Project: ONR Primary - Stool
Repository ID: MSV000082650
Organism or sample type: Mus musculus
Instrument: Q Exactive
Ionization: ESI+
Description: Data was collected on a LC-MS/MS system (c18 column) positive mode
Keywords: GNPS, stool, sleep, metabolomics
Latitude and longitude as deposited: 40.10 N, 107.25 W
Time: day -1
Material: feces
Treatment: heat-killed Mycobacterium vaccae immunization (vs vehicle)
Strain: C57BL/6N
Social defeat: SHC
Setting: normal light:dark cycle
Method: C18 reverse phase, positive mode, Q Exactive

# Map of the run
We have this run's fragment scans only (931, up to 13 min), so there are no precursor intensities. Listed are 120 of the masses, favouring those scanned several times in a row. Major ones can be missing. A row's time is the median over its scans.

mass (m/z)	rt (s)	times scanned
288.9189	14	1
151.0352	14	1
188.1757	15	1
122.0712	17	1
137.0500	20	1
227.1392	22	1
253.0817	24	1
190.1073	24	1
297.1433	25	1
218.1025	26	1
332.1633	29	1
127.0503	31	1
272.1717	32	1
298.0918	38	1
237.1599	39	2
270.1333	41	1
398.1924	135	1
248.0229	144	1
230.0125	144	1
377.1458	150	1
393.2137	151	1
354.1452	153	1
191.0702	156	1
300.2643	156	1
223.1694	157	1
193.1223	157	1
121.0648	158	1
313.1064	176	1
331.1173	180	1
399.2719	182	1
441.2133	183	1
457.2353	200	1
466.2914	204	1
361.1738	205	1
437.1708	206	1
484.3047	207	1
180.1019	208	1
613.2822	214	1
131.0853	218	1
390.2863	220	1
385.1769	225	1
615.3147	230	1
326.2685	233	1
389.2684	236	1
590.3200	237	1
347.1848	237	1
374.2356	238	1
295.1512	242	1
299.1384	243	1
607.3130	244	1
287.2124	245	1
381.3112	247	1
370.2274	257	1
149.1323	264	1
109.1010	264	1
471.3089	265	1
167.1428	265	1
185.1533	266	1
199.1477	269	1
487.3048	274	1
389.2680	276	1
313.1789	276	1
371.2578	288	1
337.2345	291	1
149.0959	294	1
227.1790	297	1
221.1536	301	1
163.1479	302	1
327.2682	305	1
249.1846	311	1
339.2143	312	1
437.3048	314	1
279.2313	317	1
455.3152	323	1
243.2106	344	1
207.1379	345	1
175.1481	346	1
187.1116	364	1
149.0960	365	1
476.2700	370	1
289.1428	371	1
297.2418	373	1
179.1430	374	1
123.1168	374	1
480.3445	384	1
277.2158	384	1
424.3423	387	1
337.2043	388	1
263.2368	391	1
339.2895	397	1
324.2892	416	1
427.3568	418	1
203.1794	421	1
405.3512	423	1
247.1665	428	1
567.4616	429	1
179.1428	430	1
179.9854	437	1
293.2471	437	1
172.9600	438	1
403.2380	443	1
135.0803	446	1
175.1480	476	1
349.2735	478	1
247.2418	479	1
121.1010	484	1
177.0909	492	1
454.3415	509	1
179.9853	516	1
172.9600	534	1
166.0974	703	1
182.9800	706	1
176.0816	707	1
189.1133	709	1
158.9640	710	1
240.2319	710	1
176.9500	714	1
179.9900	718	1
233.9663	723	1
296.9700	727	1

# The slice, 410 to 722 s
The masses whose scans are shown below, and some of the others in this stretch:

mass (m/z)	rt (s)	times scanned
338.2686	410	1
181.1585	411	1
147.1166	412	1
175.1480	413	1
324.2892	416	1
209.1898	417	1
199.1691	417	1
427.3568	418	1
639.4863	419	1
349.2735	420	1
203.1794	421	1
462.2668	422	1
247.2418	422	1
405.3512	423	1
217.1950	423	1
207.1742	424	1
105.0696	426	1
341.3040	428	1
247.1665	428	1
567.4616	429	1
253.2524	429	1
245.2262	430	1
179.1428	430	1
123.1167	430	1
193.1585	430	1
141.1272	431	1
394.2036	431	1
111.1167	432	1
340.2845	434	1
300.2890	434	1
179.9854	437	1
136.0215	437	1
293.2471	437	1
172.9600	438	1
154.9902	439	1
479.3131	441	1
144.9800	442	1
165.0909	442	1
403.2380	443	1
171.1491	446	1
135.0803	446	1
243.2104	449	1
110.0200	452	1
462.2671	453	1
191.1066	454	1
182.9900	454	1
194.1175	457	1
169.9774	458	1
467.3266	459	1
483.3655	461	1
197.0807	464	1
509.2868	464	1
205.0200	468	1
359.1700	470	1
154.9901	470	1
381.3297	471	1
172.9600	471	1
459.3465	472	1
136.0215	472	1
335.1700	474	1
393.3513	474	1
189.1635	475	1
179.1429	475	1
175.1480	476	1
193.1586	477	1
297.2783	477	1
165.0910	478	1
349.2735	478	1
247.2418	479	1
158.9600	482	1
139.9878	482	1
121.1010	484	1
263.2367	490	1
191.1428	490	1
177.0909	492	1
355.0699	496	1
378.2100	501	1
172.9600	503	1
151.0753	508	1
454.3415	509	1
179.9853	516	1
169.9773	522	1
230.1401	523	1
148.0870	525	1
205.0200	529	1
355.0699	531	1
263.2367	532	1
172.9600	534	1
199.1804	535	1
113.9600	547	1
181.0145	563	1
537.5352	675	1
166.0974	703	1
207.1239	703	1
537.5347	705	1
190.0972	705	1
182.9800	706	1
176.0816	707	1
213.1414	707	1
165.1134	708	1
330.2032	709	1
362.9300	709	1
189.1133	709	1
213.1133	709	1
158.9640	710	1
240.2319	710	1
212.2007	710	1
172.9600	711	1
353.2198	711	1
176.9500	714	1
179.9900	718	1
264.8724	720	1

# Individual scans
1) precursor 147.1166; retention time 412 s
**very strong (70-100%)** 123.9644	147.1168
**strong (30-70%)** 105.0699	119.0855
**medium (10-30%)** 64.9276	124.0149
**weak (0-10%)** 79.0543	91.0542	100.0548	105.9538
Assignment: Best ion formula, uncertain: C11H15+.

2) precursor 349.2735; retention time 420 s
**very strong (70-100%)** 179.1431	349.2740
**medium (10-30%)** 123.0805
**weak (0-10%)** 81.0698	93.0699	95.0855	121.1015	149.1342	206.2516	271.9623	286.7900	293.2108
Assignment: Tentatively 12,15-Epoxy-13,14-dimethyleicosa-10,12,14-trienoic acid, CCCCCc1oc(C=CCCCCCCCCC(=O)O)c(C)c1C or a related isomer (C22H36O3, [M+H]+). Estimated probability 0.50.
Annotated peaks: 349.2740: C22H37O3+ precursor | 293.2108: C18H29O3+ (C4H8 lost) | 179.1431: C12H19O+ | 123.0805: C8H11O+ | 95.0855: C7H11+ | 93.0699: C7H9+
Structure candidates for C22H36O3 [M+H]+, most likely first: 0.27 12,15-Epoxy-13,14-dimethyleicosa-10,12,14-trienoic acid, CCCCCc1oc(C=CCCCCCCCCC(=O)O)c(C)c1C | 0.73 other

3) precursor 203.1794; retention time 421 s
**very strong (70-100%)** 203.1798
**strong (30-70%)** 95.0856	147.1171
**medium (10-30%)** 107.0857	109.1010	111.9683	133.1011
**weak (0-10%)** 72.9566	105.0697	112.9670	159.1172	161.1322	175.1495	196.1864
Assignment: C15H23+; most likely C15H24O as [M+H-H2O]+. No structure assigned. This scan alone may not settle the call. Estimated probability 0.81.
Annotated peaks: 203.1798: C15H23+ precursor | 161.1322: C12H17+ (C3H6 lost) | 159.1172: C12H15+ (C3H8 lost) | 147.1171: C11H15+ (C4H8 lost) | 133.1011: C10H13+ (C5H10 lost) | 109.1010: C8H13+ (C7H10 lost) | 107.0857: C8H11+ (C7H12 lost) | 105.0697: C8H9+ (C7H14 lost) | 95.0856: C7H11+

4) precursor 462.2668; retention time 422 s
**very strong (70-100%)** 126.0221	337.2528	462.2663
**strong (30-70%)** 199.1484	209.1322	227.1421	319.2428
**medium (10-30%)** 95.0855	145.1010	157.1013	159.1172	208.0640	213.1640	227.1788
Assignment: Best ion formula, uncertain: C26H40NO4S+. Estimated probability 0.64.
Annotated peaks: 462.2663: C26H40NO4S+ precursor | 337.2528: C24H33O+ | 319.2428: C24H31+ | 227.1788: C17H23+ | 213.1640: C16H21+ | 209.1322: C16H17+ | 208.0640: C7H14NO4S+ | 199.1484: C15H19+ | 159.1172: C12H15+ | 157.1013: C12H13+ | 145.1010: C11H13+ | 126.0221: C2H8NO3S+ | 95.0855: C7H11+

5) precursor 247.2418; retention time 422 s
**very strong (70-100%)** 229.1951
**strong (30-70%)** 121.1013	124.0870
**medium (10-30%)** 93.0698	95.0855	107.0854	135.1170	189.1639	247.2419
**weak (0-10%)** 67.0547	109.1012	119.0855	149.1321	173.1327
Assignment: Composition C18H31+; not identified further.

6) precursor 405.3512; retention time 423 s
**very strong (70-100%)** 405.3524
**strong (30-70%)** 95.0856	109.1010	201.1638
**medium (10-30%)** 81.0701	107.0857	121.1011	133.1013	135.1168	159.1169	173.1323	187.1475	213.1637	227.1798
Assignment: Best ion formula, uncertain: C30H45+. Estimated probability 0.69.
Annotated peaks: 405.3524: C30H45+ precursor | 227.1798: C17H23+ | 213.1637: C16H21+ | 201.1638: C15H21+ | 187.1475: C14H19+ | 173.1323: C13H17+ | 159.1169: C12H15+ | 135.1168: C10H15+ | 133.1013: C10H13+ | 121.1011: C9H13+ | 109.1010: C8H13+ | 107.0857: C8H11+ | 95.0856: C7H11+ | 81.0701: C6H9+

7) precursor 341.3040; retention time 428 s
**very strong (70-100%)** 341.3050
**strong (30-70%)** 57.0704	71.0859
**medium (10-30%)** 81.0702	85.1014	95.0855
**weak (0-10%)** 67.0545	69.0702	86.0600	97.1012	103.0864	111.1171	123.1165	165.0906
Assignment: Likely the lipid MG 18:0 (C21H42O4, [M+H-H2O]+). Estimated probability 0.78.
Annotated peaks: 341.3050: C21H41O3+ precursor | 123.1165: C9H15+ | 111.1171: C8H15+ | 97.1012: C7H13+ | 95.0855: C7H11+ | 85.1014: C6H13+ | 81.0702: C6H9+ | 71.0859: C5H11+ | 69.0702: C5H9+ | 67.0545: C5H7+ | 57.0704: C4H9+

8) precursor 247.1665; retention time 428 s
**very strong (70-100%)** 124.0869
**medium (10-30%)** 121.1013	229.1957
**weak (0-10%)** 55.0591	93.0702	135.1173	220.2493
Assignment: Composition C12H19N6+; not identified further. This scan alone may not settle the call. Estimated probability 0.96.
Annotated peaks: 124.0869: C6H10N3+ | 93.0702: C7H9+

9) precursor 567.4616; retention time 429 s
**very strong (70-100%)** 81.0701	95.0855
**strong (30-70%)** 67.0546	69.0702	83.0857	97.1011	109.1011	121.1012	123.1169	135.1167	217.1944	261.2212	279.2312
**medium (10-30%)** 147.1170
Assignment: Best ion formula, uncertain: C34H63O6+. Estimated probability 0.53.
Annotated peaks: 279.2312: C18H31O2+ | 261.2212: C18H29O+ | 217.1944: C16H25+ | 147.1170: C11H15+ | 135.1167: C10H15+ | 123.1169: C9H15+ | 121.1012: C9H13+ | 109.1011: C8H13+ | 97.1011: C7H13+ | 95.0855: C7H11+ | 83.0857: C6H11+ | 81.0701: C6H9+ | 69.0702: C5H9+ | 67.0546: C5H7+

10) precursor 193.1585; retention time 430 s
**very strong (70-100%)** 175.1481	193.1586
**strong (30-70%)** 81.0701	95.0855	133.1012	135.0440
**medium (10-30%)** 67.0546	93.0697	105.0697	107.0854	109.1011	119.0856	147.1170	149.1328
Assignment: C13H21O+; most likely C13H20O as [M+H]+. No structure assigned. Estimated probability 0.81.
Annotated peaks: 193.1586: C13H21O+ precursor | 175.1481: C13H19+ (H2O lost) | 149.1328: C11H17+ (C2H4O lost) | 147.1170: C11H15+ (C2H6O lost) | 133.1012: C10H13+ (C3H8O lost) | 119.0856: C9H11+ (C4H10O lost) | 109.1011: C8H13+ (C5H8O lost) | 107.0854: C8H11+ (C5H10O lost) | 105.0697: C8H9+ (C5H12O lost) | 95.0855: C7H11+ (C6H10O lost) | 93.0697: C7H9+ | 81.0701: C6H9+ | 67.0546: C5H7+

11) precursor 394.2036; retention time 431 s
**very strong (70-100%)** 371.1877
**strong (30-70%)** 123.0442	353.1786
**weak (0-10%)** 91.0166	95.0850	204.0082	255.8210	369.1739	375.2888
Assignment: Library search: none. No confident formula. Low-mass fragments fit 123.0442 C7H7O2+, 95.0850 C7H11+.

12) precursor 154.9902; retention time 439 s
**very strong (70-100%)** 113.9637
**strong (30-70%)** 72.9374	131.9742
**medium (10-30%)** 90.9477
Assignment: Likely inorganic or metal-containing ion. Estimated probability 0.80.

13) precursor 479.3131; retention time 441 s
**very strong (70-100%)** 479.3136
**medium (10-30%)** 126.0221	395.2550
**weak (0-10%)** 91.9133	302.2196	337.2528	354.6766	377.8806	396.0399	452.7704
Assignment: Best ion formula, uncertain: C24H48O7P+. Another ion of the same compound would help confirm this.

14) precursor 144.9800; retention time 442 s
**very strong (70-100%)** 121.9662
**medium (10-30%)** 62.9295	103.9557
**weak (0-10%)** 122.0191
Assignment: Likely inorganic or metal-containing ion. Estimated probability 0.80.

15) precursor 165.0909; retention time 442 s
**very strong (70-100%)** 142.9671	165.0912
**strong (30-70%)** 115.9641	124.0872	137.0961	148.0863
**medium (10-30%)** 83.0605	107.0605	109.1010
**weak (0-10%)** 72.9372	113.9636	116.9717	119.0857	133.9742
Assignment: Composition C10H13O2+; not identified further.

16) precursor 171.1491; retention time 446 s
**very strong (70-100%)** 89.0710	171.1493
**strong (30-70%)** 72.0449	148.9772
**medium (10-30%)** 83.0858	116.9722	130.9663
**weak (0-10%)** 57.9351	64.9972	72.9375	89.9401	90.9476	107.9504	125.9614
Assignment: Tentatively 3-Cyclohexyl-1,1-dimethylurea, CN(C)C(=O)NC1CCCCC1 or a related isomer (C9H18N2O, [M+H]+). Estimated probability 0.64.
Annotated peaks: 171.1493: C9H19N2O+ precursor | 89.0710: C3H9N2O+ (C6H10 lost) | 83.0858: C6H11+ (C3H8N2O lost) | 72.0449: C3H6NO+ (C6H13N lost)
Structure candidates for C9H18N2O [M+H]+, most likely first: 0.47 3-Cyclohexyl-1,1-dimethylurea, CN(C)C(=O)NC1CCCCC1 | 0.53 other

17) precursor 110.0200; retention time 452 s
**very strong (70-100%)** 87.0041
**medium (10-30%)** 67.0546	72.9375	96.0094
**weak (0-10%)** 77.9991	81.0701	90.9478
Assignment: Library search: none. No confident formula.

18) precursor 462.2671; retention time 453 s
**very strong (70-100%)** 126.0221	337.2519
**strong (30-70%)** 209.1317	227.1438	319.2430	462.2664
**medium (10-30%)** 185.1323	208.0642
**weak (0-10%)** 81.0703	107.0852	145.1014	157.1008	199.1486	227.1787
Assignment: Best ion formula, uncertain: C26H40NO4S+. Estimated probability 0.64.
Annotated peaks: 462.2664: C26H40NO4S+ precursor | 337.2519: C24H33O+ | 319.2430: C24H31+ | 227.1787: C17H23+ | 227.1438: C16H19O+ | 209.1317: C16H17+ | 208.0642: C7H14NO4S+ | 199.1486: C15H19+ | 185.1323: C14H17+ | 157.1008: C12H13+ | 145.1014: C11H13+ | 126.0221: C2H8NO3S+ | 107.0852: C8H11+ | 81.0703: C6H9+

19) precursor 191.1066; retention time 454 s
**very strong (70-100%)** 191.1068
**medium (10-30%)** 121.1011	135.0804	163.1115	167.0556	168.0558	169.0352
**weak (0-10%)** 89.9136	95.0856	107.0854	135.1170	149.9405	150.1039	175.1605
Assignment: Best ion formula, uncertain: C12H15O2+. Estimated probability 0.81.
Annotated peaks: 191.1068: C12H15O2+ precursor | 163.1115: C11H15O+ (CO lost) | 150.1039: C10H14O+• | 135.1170: C10H15+ (C2O2 lost) | 135.0804: C9H11O+ (C3H4O lost) | 121.1011: C9H13+ (C3H2O2 lost) | 107.0854: C8H11+ (C4H4O2 lost) | 95.0856: C7H11+ (C5H4O2 lost)
Structure candidates for C12H14O2 [M+H]+, most likely first: 0.13 2-(furan-3-yl)-4,4-dimethylcyclohex-2-en-1-one, CC1(C)C=C(c2ccoc2)C(=O)CC1 | 0.87 other

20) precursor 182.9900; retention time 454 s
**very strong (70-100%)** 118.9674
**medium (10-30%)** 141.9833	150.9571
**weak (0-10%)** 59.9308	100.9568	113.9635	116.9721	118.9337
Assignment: Likely inorganic or metal-containing ion. Estimated probability 0.80.

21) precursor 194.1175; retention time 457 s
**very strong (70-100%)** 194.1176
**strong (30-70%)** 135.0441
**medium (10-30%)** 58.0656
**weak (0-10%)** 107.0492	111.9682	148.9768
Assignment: Tentatively (4-carboxyphenyl)methyl-trimethylazanium, C[N+](C)(C)Cc1ccc(C(=O)O)cc1 (C11H16NO2, [M]+). Estimated probability 0.58.
Annotated peaks: 194.1176: C11H16NO2+ precursor | 135.0441: C8H7O2+ (C3H9N lost) | 107.0492: C7H7O+ (C4H9NO lost) | 58.0656: C3H8N+
Structure candidates for C11H16NO2 [M]+, most likely first: 0.58 (4-carboxyphenyl)methyl-trimethylazanium, C[N+](C)(C)Cc1ccc(C(=O)O)cc1 | 0.06 (3-carboxyphenyl)methyl-trimethylazanium, C[N+](C)(C)Cc1cccc(C(=O)O)c1 | 0.36 other

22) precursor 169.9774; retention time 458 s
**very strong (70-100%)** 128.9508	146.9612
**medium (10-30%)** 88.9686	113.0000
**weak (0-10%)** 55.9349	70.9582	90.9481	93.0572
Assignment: Likely inorganic or metal-containing ion. Estimated probability 0.80.

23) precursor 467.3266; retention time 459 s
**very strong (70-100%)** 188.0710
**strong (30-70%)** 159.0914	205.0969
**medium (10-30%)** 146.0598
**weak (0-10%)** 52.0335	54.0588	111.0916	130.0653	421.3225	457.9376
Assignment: Tentatively the lipid FA 18:2 amide of tryptophan (C29H42N2O3, [M+H]+). Estimated probability 0.69.
Annotated peaks: 421.3225: C28H41N2O+ (CH2O2 lost) | 205.0969: C11H13N2O2+ | 188.0710: C11H10NO2+ | 159.0914: C10H11N2+ | 146.0598: C9H8NO+ | 130.0653: C9H8N+ | 111.0916: C6H11N2+

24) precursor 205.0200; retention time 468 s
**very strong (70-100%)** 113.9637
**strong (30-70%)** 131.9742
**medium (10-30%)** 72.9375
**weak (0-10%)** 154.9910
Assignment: Likely inorganic or metal-containing ion. Estimated probability 0.80.

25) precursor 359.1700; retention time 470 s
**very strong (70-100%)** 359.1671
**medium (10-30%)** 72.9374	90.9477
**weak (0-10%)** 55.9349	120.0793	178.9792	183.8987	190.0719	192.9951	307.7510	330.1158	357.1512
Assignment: Likely iron adduct ion: FeC17H35O2S+. This scan alone may not settle the call. Estimated probability 0.75.

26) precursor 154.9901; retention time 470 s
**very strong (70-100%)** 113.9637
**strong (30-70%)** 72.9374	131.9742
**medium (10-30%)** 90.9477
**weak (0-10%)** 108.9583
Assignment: Likely inorganic or metal-containing ion. Estimated probability 0.80.

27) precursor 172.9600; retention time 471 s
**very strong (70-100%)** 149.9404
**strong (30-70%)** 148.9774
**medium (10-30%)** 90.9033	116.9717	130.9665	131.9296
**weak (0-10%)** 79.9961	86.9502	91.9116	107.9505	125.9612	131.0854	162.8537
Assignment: Likely inorganic or metal-containing ion. Estimated probability 0.80.

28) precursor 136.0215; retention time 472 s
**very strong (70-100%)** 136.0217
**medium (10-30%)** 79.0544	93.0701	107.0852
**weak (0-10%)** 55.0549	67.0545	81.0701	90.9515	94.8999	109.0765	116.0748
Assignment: Likely inorganic or metal-containing ion. This scan alone may not settle the call. Estimated probability 0.78.

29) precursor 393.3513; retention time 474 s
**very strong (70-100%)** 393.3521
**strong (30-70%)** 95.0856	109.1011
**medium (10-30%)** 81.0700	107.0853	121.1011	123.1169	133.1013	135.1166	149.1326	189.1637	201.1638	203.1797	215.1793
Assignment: Best ion formula, uncertain: C29H45+. Estimated probability 0.86.
Annotated peaks: 393.3521: C29H45+ precursor | 215.1793: C16H23+ | 203.1797: C15H23+ | 201.1638: C15H21+ | 189.1637: C14H21+ | 149.1326: C11H17+ | 135.1166: C10H15+ | 133.1013: C10H13+ | 123.1169: C9H15+ | 121.1011: C9H13+ | 109.1011: C8H13+ | 107.0853: C8H11+ | 95.0856: C7H11+ | 81.0700: C6H9+

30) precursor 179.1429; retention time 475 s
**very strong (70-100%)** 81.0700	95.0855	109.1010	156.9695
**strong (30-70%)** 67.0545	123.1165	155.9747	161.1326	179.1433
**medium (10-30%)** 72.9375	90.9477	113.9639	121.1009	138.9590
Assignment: C12H19O+; most likely C12H18O as [M+H]+. No structure assigned. Estimated probability 0.78.
Annotated peaks: 179.1433: C12H19O+ precursor | 161.1326: C12H17+ (H2O lost) | 123.1165: C9H15+ (C3H4O lost) | 121.1009: C9H13+ (C3H6O lost) | 109.1010: C8H13+ (C4H6O lost) | 95.0855: C7H11+ (C5H8O lost) | 81.0700: C6H9+ (C6H10O lost) | 67.0545: C5H7+
Structure candidates for C12H18O [M+H]+, most likely first: 0.21 Propofol, CC(C)c1cccc(C(C)C)c1O | 0.05 tetracyclo[6.2.1.12,5.01,6]dodecan-10-ol, OC1CC2CC3C4CCC(C4)C13C2 | 0.74 other

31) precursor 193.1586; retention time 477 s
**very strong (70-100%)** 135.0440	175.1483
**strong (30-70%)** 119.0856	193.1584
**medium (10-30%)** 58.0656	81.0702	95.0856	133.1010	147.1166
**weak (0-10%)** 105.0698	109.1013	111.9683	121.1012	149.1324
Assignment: C13H21O+; most likely C13H20O as [M+H]+. No structure assigned. Estimated probability 0.78.
Annotated peaks: 193.1584: C13H21O+ precursor | 175.1483: C13H19+ (H2O lost) | 149.1324: C11H17+ (C2H4O lost) | 147.1166: C11H15+ (C2H6O lost) | 133.1010: C10H13+ (C3H8O lost) | 121.1012: C9H13+ (C4H8O lost) | 119.0856: C9H11+ (C4H10O lost) | 109.1013: C8H13+ (C5H8O lost) | 105.0698: C8H9+ (C5H12O lost) | 95.0856: C7H11+ (C6H10O lost) | 81.0702: C6H9+

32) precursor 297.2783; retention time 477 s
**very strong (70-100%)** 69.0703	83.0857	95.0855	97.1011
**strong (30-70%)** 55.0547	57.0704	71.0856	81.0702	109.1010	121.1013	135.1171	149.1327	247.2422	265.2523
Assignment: Tentatively the lipid FA 18:1 methyl ester (C19H36O2, [M+H]+). Estimated probability 0.65.
Annotated peaks: 265.2523: C18H33O+ (CH4O lost) | 247.2422: C18H31+ | 149.1327: C11H17+ | 135.1171: C10H15+ | 121.1013: C9H13+ | 109.1010: C8H13+ | 97.1011: C7H13+ | 95.0855: C7H11+ | 83.0857: C6H11+ | 81.0702: C6H9+ | 71.0856: C5H11+ | 69.0703: C5H9+ | 57.0704: C4H9+ | 55.0547: C4H7+

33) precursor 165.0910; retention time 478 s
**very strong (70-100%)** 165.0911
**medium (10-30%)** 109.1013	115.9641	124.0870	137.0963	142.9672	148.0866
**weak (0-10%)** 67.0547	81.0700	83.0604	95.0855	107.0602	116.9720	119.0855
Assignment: Tentatively Duroquinone, CC1=C(C)C(=O)C(C)=C(C)C1=O (C10H12O2, [M+H]+).

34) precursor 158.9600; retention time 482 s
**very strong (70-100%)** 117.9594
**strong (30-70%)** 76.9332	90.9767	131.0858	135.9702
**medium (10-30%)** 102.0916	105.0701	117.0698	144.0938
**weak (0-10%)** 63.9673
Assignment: Likely inorganic or metal-containing ion. Estimated probability 0.80.

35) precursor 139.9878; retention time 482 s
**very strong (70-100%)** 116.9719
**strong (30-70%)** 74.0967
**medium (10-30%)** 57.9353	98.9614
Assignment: Likely inorganic or metal-containing ion. Estimated probability 0.80.

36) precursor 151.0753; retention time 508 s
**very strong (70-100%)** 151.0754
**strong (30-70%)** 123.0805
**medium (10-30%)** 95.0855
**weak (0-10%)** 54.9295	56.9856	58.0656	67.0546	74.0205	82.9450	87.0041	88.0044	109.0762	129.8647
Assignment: Composition C9H11O2+; not identified further. This scan alone may not settle the call. Estimated probability 0.97.
Annotated peaks: 151.0754: C9H11O2+ precursor | 123.0805: C8H11O+ (CO lost) | 95.0855: C7H11+ (C2O2 lost) | 67.0546: C5H7+ (C4H4O2 lost)

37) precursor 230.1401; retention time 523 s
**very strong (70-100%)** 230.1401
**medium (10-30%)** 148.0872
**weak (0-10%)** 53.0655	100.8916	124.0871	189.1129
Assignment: Best ion formula, uncertain: C12H16N5+. Estimated probability 0.64.
Annotated peaks: 230.1401: C12H16N5+ precursor | 189.1129: C10H13N4+ (C2H3N lost) | 148.0872: C8H10N3+ (C4H6N2 lost) | 124.0871: C6H10N3+

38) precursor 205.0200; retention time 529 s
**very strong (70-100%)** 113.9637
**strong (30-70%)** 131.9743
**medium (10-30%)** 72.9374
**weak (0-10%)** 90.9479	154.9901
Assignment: Likely inorganic or metal-containing ion. Estimated probability 0.80.

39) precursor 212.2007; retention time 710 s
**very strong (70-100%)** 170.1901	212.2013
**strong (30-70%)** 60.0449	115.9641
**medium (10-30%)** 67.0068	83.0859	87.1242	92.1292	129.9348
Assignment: C13H26NO+; most likely C13H25NO as [M+H]+. No structure assigned. Estimated probability 0.83.
Annotated peaks: 212.2013: C13H26NO+ precursor | 170.1901: C11H24N+ (C2H2O lost) | 83.0859: C6H11+ | 60.0449: C2H6NO+

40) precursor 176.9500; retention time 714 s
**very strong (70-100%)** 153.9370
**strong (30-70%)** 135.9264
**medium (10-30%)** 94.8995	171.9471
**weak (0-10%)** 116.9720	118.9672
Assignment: Likely inorganic or metal-containing ion. Estimated probability 0.80.

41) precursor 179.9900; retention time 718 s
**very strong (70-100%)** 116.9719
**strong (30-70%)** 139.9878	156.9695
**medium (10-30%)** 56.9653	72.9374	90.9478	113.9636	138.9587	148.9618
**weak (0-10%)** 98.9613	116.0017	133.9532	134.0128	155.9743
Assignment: Likely inorganic or metal-containing ion. Estimated probability 0.80.

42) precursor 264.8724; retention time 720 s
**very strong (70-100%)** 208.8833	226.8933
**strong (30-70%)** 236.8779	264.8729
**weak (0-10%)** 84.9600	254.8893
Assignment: Likely inorganic or metal-containing ion. Estimated probability 0.80.

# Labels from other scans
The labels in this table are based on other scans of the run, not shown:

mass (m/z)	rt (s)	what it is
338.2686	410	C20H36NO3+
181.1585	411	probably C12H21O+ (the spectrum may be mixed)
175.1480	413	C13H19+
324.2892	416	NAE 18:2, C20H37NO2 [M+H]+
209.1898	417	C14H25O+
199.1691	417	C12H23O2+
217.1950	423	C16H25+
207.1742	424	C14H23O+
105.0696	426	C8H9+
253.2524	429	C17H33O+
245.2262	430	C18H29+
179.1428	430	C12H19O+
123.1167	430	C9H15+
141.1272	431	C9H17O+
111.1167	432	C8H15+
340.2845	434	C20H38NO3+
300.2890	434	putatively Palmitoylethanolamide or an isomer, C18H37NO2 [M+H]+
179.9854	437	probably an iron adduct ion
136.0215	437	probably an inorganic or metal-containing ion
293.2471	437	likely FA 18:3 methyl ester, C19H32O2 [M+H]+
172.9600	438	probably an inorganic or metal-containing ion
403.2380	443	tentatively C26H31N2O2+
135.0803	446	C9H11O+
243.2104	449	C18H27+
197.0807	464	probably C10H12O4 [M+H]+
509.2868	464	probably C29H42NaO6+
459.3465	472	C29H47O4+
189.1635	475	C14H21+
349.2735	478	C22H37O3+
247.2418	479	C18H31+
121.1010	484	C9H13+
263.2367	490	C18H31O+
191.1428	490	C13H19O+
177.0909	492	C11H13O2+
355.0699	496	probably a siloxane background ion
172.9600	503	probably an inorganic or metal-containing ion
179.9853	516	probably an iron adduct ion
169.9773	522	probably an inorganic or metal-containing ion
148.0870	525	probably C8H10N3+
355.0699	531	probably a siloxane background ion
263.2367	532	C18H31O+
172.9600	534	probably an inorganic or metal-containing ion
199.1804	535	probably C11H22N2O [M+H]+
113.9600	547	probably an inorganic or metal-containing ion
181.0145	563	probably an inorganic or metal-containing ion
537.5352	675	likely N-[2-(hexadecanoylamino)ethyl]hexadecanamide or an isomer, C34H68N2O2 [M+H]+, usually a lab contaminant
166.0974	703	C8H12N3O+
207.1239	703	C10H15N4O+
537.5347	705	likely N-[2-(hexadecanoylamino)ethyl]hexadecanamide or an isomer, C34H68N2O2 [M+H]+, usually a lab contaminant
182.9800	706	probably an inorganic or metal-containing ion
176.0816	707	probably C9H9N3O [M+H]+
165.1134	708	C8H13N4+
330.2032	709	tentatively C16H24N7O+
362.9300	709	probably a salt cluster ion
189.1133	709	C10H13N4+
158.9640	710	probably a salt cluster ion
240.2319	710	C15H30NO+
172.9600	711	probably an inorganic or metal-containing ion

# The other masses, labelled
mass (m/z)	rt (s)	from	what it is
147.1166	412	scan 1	tentatively C11H15+
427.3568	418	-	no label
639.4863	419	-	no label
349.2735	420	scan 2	tentatively 12,15-Epoxy-13,14-dimethyleicosa-10,12,14-trienoic acid or an isomer, C22H36O3 [M+H]+
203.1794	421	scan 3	probably C15H24O [M+H-H2O]+
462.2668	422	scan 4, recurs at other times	tentatively C26H40NO4S+ (perhaps background, or a peak's tail)
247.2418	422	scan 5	probably C18H31+
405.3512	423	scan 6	tentatively C30H45+
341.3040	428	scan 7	likely MG 18:0, C21H42O4 [M+H-H2O]+
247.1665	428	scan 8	probably C12H19N6+
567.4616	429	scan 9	tentatively C34H63O6+
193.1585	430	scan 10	probably C13H20O [M+H]+
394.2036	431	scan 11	no label
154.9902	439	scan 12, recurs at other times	probably an inorganic or metal-containing ion (perhaps background, or a peak's tail)
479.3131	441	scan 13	tentatively C24H48O7P+
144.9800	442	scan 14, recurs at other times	probably an inorganic or metal-containing ion (perhaps background, or a peak's tail)
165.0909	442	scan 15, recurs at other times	probably C10H13O2+ (perhaps background, or a peak's tail)
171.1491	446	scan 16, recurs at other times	tentatively 3-Cyclohexyl-1,1-dimethylurea or an isomer, C9H18N2O [M+H]+ (perhaps background, or a peak's tail)
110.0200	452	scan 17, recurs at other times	no label (perhaps background, or a peak's tail)
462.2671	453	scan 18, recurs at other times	tentatively C26H40NO4S+ (perhaps background, or a peak's tail)
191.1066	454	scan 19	tentatively C12H15O2+
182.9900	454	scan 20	probably an inorganic or metal-containing ion
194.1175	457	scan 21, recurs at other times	tentatively (4-carboxyphenyl)methyl-trimethylazanium, C11H16NO2 [M]+, usually a lab contaminant (perhaps background, or a peak's tail)
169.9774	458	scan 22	probably an inorganic or metal-containing ion
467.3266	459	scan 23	tentatively FA 18:2 amide of tryptophan, C29H42N2O3 [M+H]+
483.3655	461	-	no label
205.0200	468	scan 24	probably an inorganic or metal-containing ion
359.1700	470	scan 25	probably an iron adduct ion
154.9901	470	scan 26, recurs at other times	probably an inorganic or metal-containing ion (perhaps background, or a peak's tail)
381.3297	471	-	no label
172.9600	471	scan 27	probably an inorganic or metal-containing ion
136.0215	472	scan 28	probably an inorganic or metal-containing ion
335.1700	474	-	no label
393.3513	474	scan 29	tentatively C29H45+
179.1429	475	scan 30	probably C12H18O [M+H]+
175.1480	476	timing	probably [M+H-H2O]+ of the molecule that gives 193.1586 (C13H20O)
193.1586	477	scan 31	probably C13H20O [M+H]+
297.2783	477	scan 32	tentatively FA 18:1 methyl ester, C19H36O2 [M+H]+
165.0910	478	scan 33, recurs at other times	tentatively Duroquinone, C10H12O2 [M+H]+ (perhaps background, or a peak's tail)
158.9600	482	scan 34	probably an inorganic or metal-containing ion
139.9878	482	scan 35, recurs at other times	probably an inorganic or metal-containing ion (perhaps background, or a peak's tail)
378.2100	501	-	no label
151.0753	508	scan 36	probably C9H11O2+
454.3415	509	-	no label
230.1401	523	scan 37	tentatively C12H16N5+
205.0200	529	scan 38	probably an inorganic or metal-containing ion
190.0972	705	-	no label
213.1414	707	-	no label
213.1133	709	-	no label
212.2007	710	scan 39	probably C13H25NO [M+H]+
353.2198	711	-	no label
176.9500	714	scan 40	probably an inorganic or metal-containing ion
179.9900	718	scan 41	probably an inorganic or metal-containing ion
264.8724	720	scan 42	probably an inorganic or metal-containing ion

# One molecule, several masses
- At 477 s, 2 masses probably come from one molecule, C13H20O: 193.1586 [M+H]+ and 175.1480 [M+H-H2O]+.